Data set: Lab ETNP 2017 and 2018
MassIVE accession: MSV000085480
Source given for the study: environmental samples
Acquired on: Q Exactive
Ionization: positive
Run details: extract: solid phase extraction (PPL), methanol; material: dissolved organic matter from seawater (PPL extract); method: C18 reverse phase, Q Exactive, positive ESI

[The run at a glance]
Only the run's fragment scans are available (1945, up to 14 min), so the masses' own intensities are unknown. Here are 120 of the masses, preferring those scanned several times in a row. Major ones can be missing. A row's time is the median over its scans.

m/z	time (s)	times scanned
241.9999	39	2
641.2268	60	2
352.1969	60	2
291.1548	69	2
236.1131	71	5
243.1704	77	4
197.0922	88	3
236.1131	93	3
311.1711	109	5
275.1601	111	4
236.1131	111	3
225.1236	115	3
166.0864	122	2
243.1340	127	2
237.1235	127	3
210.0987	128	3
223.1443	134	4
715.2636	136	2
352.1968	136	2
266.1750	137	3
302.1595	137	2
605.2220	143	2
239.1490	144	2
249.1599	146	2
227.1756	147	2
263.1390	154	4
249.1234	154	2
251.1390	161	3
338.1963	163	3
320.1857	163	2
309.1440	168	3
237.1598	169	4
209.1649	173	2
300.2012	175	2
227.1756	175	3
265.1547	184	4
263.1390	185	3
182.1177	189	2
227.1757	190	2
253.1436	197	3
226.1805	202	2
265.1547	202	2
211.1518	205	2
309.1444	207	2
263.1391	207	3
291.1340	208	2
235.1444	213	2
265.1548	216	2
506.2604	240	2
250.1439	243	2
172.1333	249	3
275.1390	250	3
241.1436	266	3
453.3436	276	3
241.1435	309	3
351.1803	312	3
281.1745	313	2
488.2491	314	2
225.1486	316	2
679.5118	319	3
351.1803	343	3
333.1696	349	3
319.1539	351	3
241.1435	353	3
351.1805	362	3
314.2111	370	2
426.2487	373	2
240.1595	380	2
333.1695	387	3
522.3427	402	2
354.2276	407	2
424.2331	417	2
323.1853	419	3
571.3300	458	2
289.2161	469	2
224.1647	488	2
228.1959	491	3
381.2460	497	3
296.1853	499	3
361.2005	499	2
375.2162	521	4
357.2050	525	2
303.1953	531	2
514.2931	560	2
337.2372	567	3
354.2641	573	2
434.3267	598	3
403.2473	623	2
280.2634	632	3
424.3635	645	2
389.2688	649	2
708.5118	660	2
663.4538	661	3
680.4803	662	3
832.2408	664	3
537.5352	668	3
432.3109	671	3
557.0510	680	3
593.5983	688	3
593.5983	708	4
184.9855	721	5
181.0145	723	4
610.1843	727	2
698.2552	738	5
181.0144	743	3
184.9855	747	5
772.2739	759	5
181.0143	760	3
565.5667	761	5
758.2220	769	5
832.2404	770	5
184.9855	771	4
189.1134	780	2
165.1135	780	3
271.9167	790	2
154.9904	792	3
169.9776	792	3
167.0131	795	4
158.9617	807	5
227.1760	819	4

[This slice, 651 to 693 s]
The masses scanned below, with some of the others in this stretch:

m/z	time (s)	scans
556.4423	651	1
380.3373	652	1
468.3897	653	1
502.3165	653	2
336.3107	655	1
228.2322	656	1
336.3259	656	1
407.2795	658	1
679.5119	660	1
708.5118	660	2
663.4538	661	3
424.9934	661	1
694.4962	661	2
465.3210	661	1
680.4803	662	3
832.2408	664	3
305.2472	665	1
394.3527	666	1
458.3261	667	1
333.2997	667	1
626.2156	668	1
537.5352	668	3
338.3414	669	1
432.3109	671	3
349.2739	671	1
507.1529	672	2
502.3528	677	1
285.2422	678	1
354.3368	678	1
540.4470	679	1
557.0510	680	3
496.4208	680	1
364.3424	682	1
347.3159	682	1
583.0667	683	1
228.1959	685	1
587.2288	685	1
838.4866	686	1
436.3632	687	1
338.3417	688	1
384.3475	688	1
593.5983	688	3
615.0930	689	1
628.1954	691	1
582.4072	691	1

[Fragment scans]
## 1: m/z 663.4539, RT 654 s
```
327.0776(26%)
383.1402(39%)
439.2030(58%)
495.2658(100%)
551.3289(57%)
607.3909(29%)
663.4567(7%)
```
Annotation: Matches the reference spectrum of Tris(2,4-di-tert-butylphenyl)phosphate. Formula C42H63O4P, ion [M+H]+, structure CC(C)(C)c1ccc(OP(=O)(Oc2ccc(C(C)(C)C)cc2C(C)(C)C)Oc2ccc(C(C)(C)C)cc2C(C)(C)C)c(C(C)(C)C)c1. Compound class: Organic acids and derivatives / Organic phosphoric acids and derivatives.
Annotated peaks:
  383.1402: C22H24O4P+
  439.2030: C26H32O4P+
  495.2658: C30H40O4P+ (loss of C12H24)
  551.3289: C34H48O4P+ (loss of C8H16)
  607.3909: C38H56O4P+ (loss of C4H8)
  663.4567: C42H64O4P+ (precursor)

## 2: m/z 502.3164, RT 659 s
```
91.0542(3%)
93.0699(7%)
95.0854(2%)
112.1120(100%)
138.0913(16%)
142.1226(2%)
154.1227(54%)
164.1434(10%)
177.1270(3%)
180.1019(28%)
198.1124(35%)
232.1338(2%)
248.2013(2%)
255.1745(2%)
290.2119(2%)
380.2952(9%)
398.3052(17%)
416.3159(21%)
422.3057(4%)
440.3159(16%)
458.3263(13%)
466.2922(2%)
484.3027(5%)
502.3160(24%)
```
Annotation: The ion is C29H44NO6+.
Annotated peaks:
  93.0699: C7H9+
  112.1120: C7H14N+
  138.0913: C8H12NO+
  154.1227: C9H16NO+
  164.1434: C11H18N+
  180.1019: C10H14NO2+
  198.1124: C10H16NO3+
  380.2952: C26H38NO+ (loss of C3H6O5)
  398.3052: C26H40NO2+ (loss of C3H4O4)
  416.3159: C26H42NO3+ (loss of C3H2O3)
  422.3057: C28H40NO2+ (loss of CH4O4)
  440.3159: C28H42NO3+ (loss of CH2O3)
  458.3263: C28H44NO4+ (loss of CO2)
  502.3160: C29H44NO6+ (precursor)

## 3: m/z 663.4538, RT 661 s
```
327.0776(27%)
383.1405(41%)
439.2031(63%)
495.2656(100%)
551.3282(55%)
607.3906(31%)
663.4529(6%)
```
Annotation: [M+H]+ of Tris(2,4-di-tert-butylphenyl)phosphate (C42H63O4P); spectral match. CC(C)(C)c1ccc(OP(=O)(Oc2ccc(C(C)(C)C)cc2C(C)(C)C)Oc2ccc(C(C)(C)C)cc2C(C)(C)C)c(C(C)(C)C)c1. Compound class: Organic acids and derivatives > Organic phosphoric acids and derivatives.
Annotated peaks:
  383.1405: C22H24O4P+
  439.2031: C26H32O4P+
  495.2656: C30H40O4P+ (loss of C12H24)
  551.3282: C34H48O4P+ (loss of C8H16)
  607.3906: C38H56O4P+ (loss of C4H8)
  663.4529: C42H64O4P+ (precursor)

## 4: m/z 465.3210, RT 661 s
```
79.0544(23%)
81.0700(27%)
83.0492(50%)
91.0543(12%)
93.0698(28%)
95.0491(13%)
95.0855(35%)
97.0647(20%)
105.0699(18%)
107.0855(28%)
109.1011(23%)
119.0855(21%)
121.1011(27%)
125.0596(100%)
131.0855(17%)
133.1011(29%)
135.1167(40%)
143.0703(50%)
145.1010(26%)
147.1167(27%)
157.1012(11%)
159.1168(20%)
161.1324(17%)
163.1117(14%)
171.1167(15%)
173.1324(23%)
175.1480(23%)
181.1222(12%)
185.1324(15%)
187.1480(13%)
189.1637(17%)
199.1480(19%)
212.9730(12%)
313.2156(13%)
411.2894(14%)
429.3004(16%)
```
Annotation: The ion is C27H45O6+.
Annotated peaks:
  79.0544: C6H7+
  81.0700: C6H9+
  83.0492: C5H7O+
  91.0543: C7H7+
  93.0698: C7H9+
  95.0491: C6H7O+
  95.0855: C7H11+
  97.0647: C6H9O+
  105.0699: C8H9+
  107.0855: C8H11+
  109.1011: C8H13+
  119.0855: C9H11+
  125.0596: C7H9O2+
  131.0855: C10H11+
  135.1167: C10H15+
  143.0703: C7H11O3+
  147.1167: C11H15+
  157.1012: C12H13+
  161.1324: C12H17+
  163.1117: C11H15O+
  171.1167: C13H15+
  173.1324: C13H17+
  175.1480: C13H19+
  181.1222: C11H17O2+
  185.1324: C14H17+
  187.1480: C14H19+
  189.1637: C14H21+
  199.1480: C15H19+
  411.2894: C27H39O3+ (loss of 3 H2O)
  429.3004: C27H41O4+ (loss of 2 H2O)

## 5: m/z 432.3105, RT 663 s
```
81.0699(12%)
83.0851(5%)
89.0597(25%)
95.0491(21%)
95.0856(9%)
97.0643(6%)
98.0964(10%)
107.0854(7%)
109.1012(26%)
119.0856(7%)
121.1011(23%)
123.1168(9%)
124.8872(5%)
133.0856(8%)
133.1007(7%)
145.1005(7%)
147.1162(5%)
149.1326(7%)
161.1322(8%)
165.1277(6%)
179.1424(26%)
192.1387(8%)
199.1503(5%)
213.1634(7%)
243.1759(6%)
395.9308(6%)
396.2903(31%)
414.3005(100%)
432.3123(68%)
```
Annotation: The ion is C26H42NO4+.
Annotated peaks:
  81.0699: C6H9+
  83.0851: C6H11+
  95.0491: C6H7O+
  95.0856: C7H11+
  97.0643: C6H9O+
  98.0964: C6H12N+
  107.0854: C8H11+
  109.1012: C8H13+
  119.0856: C9H11+
  123.1168: C9H15+
  147.1162: C11H15+
  149.1326: C11H17+
  161.1322: C12H17+
  165.1277: C11H17O+
  179.1424: C12H19O+
  192.1387: C12H18NO+
  213.1634: C16H21+
  396.2903: C26H38NO2+ (loss of 2 H2O)
  414.3005: C26H40NO3+ (loss of H2O)
  432.3123: C26H42NO4+ (precursor)

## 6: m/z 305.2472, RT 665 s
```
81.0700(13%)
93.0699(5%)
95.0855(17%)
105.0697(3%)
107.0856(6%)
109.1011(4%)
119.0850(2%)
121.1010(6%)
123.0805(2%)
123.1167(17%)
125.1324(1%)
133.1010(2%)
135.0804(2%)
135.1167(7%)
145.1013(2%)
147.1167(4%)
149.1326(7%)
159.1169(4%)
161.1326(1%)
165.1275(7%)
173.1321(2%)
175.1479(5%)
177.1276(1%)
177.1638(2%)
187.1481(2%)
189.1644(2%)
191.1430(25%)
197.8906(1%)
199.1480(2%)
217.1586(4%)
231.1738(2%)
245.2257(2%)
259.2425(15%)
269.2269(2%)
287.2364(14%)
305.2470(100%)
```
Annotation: Ion C20H33O2+, likely [M+H]+ of C20H32O2; structure open.
Annotated peaks:
  81.0700: C6H9+
  93.0699: C7H9+
  95.0855: C7H11+
  105.0697: C8H9+
  107.0856: C8H11+ (loss of C12H22O2)
  109.1011: C8H13+ (loss of C12H20O2)
  119.0850: C9H11+ (loss of C11H22O2)
  123.0805: C8H11O+ (loss of C12H22O)
  123.1167: C9H15+ (loss of C11H18O2)
  125.1324: C9H17+ (loss of C11H16O2)
  135.0804: C9H11O+ (loss of C11H22O)
  135.1167: C10H15+ (loss of C10H18O2)
  147.1167: C11H15+ (loss of C9H18O2)
  149.1326: C11H17+ (loss of C9H16O2)
  161.1326: C12H17+ (loss of C8H16O2)
  165.1275: C11H17O+ (loss of C9H16O)
  173.1321: C13H17+ (loss of C7H16O2)
  175.1479: C13H19+ (loss of C7H14O2)
  177.1276: C12H17O+ (loss of C8H16O)
  177.1638: C13H21+ (loss of C7H12O2)
  187.1481: C14H19+ (loss of C6H14O2)
  189.1644: C14H21+ (loss of C6H12O2)
  191.1430: C13H19O+ (loss of C7H14O)
  217.1586: C15H21O+ (loss of C5H12O)
  231.1738: C16H23O+ (loss of C4H10O)
  245.2257: C18H29+ (loss of C2H4O2)
  259.2425: C19H31+ (loss of CH2O2)
  269.2269: C20H29+ (loss of 2 H2O)
  287.2364: C20H31O+ (loss of H2O)
  305.2470: C20H33O2+ (precursor)

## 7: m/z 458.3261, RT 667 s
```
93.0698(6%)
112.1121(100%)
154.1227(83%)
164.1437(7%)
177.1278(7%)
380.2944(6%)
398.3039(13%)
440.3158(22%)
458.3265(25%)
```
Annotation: The ion is C28H44NO4+.
Annotated peaks:
  93.0698: C7H9+
  112.1121: C7H14N+
  154.1227: C9H16NO+
  164.1437: C11H18N+
  177.1278: C12H17O+
  380.2944: C26H38NO+ (loss of C2H6O3)
  398.3039: C26H40NO2+ (loss of C2H4O2)
  440.3158: C28H42NO3+ (loss of H2O)
  458.3265: C28H44NO4+ (precursor)

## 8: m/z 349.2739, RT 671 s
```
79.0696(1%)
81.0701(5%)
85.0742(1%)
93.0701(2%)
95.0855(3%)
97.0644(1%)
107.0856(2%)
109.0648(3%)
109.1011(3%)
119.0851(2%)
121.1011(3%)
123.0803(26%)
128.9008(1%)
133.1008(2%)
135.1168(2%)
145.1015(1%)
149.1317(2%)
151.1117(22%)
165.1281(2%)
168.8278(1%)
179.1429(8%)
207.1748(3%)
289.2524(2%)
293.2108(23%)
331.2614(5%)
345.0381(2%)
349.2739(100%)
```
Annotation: Ion C22H37O3+, likely [M+H]+ of C22H36O3; structure open.
Possible structures for C22H36O3 [M+H]+ (probability):
  CCCC=Cc1oc(CCCCCCCCCCC(=O)O)c(C)c1C, p=22%
  CCCc1oc(C=CCCCCCCCCCCC(=O)O)c(C)c1C (in silico), p=8%
  13-(5-pentylfuran-2-yl)tridec-8-enoic acid, CCCCCc1ccc(CCCCC=CCCCCCCC(=O)O)o1, p=6%
  20-(oxiren-2-yl)icosa-17,19-dienoic acid, O=C(O)CCCCCCCCCCCCCCCC=CC=CC1=CO1, p=3%
  something else, p=61%
Annotated peaks:
  81.0701: C6H9+
  93.0701: C7H9+
  95.0855: C7H11+
  97.0644: C6H9O+
  107.0856: C8H11+
  109.0648: C7H9O+
  109.1011: C8H13+
  119.0851: C9H11+
  123.0803: C8H11O+
  135.1168: C10H15+
  149.1317: C11H17+
  151.1117: C10H15O+ (loss of C12H22O2)
  165.1281: C11H17O+ (loss of C11H20O2)
  179.1429: C12H19O+ (loss of C10H18O2)
  207.1748: C14H23O+ (loss of C8H14O2)
  289.2524: C20H33O+ (loss of C2H4O2)
  293.2108: C18H29O3+ (loss of C4H8)
  349.2739: C22H37O3+ (precursor)

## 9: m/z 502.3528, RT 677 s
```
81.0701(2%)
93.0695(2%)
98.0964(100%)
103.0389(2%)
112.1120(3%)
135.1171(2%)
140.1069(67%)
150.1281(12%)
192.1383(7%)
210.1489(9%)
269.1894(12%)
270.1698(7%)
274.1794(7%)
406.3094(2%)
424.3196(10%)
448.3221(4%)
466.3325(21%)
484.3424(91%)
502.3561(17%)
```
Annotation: The ion is C30H48NO5+.
Annotated peaks:
  98.0964: C6H12N+
  140.1069: C8H14NO+
  150.1281: C10H16N+
  192.1383: C12H18NO+
  210.1489: C12H20NO2+
  269.1894: C19H25O+
  270.1698: C14H24NO4+
  274.1794: C17H24NO2+
  424.3196: C28H42NO2+ (loss of C2H6O3)
  466.3325: C30H44NO3+ (loss of 2 H2O)
  484.3424: C30H46NO4+ (loss of H2O)
  502.3561: C30H48NO5+ (precursor)

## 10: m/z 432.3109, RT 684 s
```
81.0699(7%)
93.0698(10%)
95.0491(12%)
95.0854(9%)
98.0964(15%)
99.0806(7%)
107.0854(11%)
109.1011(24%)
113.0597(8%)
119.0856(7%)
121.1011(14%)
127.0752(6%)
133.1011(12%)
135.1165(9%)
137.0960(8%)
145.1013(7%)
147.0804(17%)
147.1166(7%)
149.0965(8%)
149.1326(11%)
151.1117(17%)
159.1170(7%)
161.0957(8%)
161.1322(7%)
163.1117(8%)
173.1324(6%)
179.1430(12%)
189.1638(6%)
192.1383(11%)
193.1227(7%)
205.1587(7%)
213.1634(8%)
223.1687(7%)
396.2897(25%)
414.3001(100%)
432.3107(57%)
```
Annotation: The ion is C26H42NO4+.
Annotated peaks:
  81.0699: C6H9+
  93.0698: C7H9+
  95.0491: C6H7O+
  95.0854: C7H11+
  98.0964: C6H12N+
  99.0806: C6H11O+
  107.0854: C8H11+
  109.1011: C8H13+
  113.0597: C6H9O2+
  119.0856: C9H11+
  127.0752: C7H11O2+
  135.1165: C10H15+
  137.0960: C9H13O+
  147.0804: C10H11O+
  147.1166: C11H15+
  149.0965: C10H13O+
  149.1326: C11H17+
  151.1117: C10H15O+
  161.0957: C11H13O+
  161.1322: C12H17+
  163.1117: C11H15O+
  173.1324: C13H17+
  179.1430: C12H19O+
  189.1638: C14H21+
  192.1383: C12H18NO+
  193.1227: C12H17O2+
  205.1587: C14H21O+
  213.1634: C16H21+
  223.1687: C14H23O2+
  396.2897: C26H38NO2+ (loss of 2 H2O)
  414.3001: C26H40NO3+ (loss of H2O)
  432.3107: C26H42NO4+ (precursor)

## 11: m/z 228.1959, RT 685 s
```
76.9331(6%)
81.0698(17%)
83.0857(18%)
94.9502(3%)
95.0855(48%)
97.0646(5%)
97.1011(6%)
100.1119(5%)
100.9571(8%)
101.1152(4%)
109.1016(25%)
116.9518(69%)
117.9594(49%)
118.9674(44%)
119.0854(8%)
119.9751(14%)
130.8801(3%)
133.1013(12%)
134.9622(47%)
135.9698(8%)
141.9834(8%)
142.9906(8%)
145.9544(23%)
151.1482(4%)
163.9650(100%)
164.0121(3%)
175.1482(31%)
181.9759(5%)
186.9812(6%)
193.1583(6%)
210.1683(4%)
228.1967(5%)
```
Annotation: Tentative composition C13H26NO2+. Much of the strong signal is not assigned to this ion.

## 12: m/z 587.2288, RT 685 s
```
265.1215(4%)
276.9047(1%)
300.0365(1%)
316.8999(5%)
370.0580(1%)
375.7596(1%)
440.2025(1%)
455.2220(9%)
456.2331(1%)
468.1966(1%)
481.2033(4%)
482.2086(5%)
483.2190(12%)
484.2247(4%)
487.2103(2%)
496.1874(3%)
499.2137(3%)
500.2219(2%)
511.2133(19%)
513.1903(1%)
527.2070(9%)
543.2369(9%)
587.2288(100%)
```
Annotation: Ion C35H31N4O5+, likely [M+H]+ of C35H30N4O5; structure open. Class: Tetrapyrroles and derivatives.
Annotated peaks:
  265.1215: C18H17O2+
  440.2025: C32H26NO+ (loss of C3H5N3O4)
  456.2331: C33H30NO+ (loss of C2HN3O4)
  481.2033: C32H25N4O+ (loss of C3H6O4)
  482.2086: C29H28N3O4+ (loss of C6H3NO)
  483.2190: C32H27N4O+ (loss of C3H4O4)
  496.1874: C29H26N3O5+ (loss of C6H5N)
  499.2137: C32H27N4O2+ (loss of C3H4O3)
  500.2219: C34H30NO3+ (loss of CHN3O2)
  511.2133: C33H27N4O2+ (loss of C2H4O3)
  513.1903: C32H25N4O3+ (loss of C3H6O2)
  527.2070: C33H27N4O3+ (loss of C2H4O2)
  543.2369: C34H31N4O3+ (loss of CO2)
  587.2288: C35H31N4O5+ (precursor)

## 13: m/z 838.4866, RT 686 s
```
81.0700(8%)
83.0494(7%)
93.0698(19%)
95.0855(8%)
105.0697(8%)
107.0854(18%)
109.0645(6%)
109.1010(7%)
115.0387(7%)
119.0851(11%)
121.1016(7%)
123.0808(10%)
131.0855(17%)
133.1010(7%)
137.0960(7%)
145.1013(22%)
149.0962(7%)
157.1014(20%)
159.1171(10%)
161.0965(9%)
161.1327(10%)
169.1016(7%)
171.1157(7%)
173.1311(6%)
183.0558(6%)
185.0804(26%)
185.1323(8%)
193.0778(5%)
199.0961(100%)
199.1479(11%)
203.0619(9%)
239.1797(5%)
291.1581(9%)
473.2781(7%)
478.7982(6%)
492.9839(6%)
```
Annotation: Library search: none. No formula scored well. Fragments with one fitting formula: 169.1016 C13H13+, 161.1327 C12H17+, 157.1014 C12H13+, 149.0962 C10H13O+, 137.0960 C9H13O+, 131.0855 C10H11+, 123.0808 C8H11O+, 119.0851 C9H11+, 115.0387 C5H7O3+, 109.1010 C8H13+, 109.0645 C7H9O+, 107.0854 C8H11+, 105.0697 C8H9+, 95.0855 C7H11+, 93.0698 C7H9+, 83.0494 C5H7O+, 81.0700 C6H9+.

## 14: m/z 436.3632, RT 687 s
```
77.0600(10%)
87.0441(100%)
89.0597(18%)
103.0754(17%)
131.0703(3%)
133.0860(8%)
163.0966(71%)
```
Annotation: Tentative composition C23H50NO6+.
Annotated peaks:
  77.0600: C3H9O2+
  87.0441: C4H7O2+
  103.0754: C5H11O2+
  163.0966: C7H15O4+

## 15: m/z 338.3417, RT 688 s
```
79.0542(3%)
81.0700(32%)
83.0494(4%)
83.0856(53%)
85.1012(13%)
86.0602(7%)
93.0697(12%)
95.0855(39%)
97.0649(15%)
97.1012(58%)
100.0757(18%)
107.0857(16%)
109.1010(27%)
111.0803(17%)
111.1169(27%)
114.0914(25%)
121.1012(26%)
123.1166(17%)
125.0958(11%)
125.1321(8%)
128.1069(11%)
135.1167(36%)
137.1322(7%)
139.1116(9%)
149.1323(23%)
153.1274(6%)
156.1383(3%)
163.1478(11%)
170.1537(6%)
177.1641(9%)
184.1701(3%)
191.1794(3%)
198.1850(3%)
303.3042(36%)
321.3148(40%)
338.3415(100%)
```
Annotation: The ion is C22H44NO+. Class: Fatty Acyls.
Annotated peaks:
  79.0542: C6H7+
  81.0700: C6H9+
  83.0494: C5H7O+
  83.0856: C6H11+
  85.1012: C6H13+
  86.0602: C4H8NO+
  93.0697: C7H9+
  95.0855: C7H11+
  97.0649: C6H9O+
  97.1012: C7H13+
  100.0757: C5H10NO+
  107.0857: C8H11+
  109.1010: C8H13+
  111.0803: C7H11O+
  111.1169: C8H15+
  114.0914: C6H12NO+
  123.1166: C9H15+
  125.0958: C8H13O+
  125.1321: C9H17+
  128.1069: C7H14NO+
  135.1167: C10H15+
  137.1322: C10H17+
  139.1116: C9H15O+ (loss of C13H29N)
  149.1323: C11H17+
  153.1274: C10H17O+ (loss of C12H27N)
  156.1383: C9H18NO+ (loss of C13H26)
  163.1478: C12H19+
  170.1537: C10H20NO+ (loss of C12H24)
  177.1641: C13H21+
  184.1701: C11H22NO+ (loss of C11H22)
  198.1850: C12H24NO+ (loss of C10H20)
  303.3042: C22H39+ (loss of H2O + NH3)
  321.3148: C22H41O+ (loss of NH3)
  338.3415: C22H44NO+ (precursor)

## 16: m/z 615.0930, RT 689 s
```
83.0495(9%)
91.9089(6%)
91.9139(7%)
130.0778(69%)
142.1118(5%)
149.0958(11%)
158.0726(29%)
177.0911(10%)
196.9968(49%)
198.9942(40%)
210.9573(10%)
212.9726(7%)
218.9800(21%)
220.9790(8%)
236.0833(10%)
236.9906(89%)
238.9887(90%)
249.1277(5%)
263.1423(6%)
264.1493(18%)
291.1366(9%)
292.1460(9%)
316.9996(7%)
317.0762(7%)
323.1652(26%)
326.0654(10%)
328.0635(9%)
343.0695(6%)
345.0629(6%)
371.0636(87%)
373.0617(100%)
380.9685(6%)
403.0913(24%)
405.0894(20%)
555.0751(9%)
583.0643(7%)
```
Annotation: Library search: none. No formula scored well. Fragments with one fitting formula: 149.0958 C10H13O+, 83.0495 C5H7O+.

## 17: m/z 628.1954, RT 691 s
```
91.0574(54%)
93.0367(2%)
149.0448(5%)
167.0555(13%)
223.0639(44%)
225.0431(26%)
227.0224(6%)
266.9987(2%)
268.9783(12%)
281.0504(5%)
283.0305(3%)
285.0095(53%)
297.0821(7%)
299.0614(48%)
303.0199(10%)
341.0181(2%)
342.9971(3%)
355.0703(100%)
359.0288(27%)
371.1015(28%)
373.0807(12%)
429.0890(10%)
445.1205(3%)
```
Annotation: Likely siloxane background ion.

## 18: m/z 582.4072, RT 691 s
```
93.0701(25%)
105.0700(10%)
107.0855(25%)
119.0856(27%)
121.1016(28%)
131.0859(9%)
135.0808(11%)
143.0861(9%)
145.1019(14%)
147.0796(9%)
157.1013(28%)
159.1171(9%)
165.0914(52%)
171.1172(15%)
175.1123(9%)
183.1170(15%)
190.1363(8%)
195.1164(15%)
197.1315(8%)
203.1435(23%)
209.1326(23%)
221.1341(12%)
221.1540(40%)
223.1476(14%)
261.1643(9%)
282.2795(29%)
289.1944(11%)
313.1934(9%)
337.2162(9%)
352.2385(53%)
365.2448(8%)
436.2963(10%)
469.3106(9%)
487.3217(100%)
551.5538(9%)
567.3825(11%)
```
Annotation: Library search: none. No formula scored well. Fragments with one fitting formula: 171.1172 C13H15+, 165.0914 C10H13O2+, 157.1013 C12H13+, 143.0861 C11H11+, 135.0808 C9H11O+, 131.0859 C10H11+, 119.0856 C9H11+, 107.0855 C8H11+, 105.0700 C8H9+, 93.0701 C7H9+.

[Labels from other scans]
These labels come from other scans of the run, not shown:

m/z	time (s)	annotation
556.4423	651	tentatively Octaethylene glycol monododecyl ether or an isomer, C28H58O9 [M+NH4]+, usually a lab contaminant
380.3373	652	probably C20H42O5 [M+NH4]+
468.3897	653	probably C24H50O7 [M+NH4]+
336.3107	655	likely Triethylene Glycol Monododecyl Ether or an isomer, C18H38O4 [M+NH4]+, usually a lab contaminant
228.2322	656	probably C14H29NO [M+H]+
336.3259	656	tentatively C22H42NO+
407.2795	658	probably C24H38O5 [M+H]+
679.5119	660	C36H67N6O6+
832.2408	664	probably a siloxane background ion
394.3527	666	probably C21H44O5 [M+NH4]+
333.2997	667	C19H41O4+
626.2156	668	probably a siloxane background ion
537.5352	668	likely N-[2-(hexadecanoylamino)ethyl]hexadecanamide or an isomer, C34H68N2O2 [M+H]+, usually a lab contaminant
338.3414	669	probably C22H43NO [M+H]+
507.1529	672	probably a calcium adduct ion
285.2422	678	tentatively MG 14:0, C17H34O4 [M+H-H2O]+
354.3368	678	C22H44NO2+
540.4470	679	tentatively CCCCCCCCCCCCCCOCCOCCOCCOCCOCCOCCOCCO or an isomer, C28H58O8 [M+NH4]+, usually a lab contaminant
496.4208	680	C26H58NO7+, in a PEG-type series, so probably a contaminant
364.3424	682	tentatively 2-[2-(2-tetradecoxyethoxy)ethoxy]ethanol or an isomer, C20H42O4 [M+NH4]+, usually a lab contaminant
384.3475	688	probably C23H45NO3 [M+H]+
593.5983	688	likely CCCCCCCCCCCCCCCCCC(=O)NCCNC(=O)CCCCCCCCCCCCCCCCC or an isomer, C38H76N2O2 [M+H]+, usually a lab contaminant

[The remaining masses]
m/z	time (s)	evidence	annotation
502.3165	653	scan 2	C29H44NO6+
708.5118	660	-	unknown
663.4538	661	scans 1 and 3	putatively Tris(2,4-di-tert-butylphenyl)phosphate, C42H63O4P [M+H]+, usually a lab contaminant
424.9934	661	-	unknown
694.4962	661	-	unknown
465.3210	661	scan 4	C27H45O6+
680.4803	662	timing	probably [M+NH4]+ of the molecule that gives 663.4538 (putatively Tris(2,4-di-tert-butylphenyl)phosphate), usually a lab contaminant
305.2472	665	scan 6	probably C20H32O2 [M+H]+
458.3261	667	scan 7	C28H44NO4+
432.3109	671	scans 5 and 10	C26H42NO4+
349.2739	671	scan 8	probably C22H36O3 [M+H]+
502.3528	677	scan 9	C30H48NO5+
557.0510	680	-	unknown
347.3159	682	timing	probably [M+H]+ of the molecule that gives 364.3424 (tentatively 2-[2-(2-tetradecoxyethoxy)ethoxy]ethanol or an isomer), usually a lab contaminant
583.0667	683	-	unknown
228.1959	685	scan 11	tentatively C13H26NO2+ (the spectrum may be mixed)
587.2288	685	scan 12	probably C35H30N4O5 [M+H]+
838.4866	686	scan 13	unknown
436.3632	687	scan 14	tentatively C23H50NO6+
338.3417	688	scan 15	C22H44NO+
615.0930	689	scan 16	unknown
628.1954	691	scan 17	probably a siloxane background ion
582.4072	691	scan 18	unknown

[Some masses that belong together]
- At 661 s, 2 masses probably come from one molecule, putatively Tris(2,4-di-tert-butylphenyl)phosphate (C42H63O4P), usually a lab contaminant: 663.4538 [M+H]+ and 680.4803 [M+NH4]+.
- At 682 s, 2 masses probably come from one molecule, tentatively 2-[2-(2-tetradecoxyethoxy)ethoxy]ethanol or an isomer (C20H42O4), usually a lab contaminant: 364.3424 [M+NH4]+ and 347.3159 [M+H]+.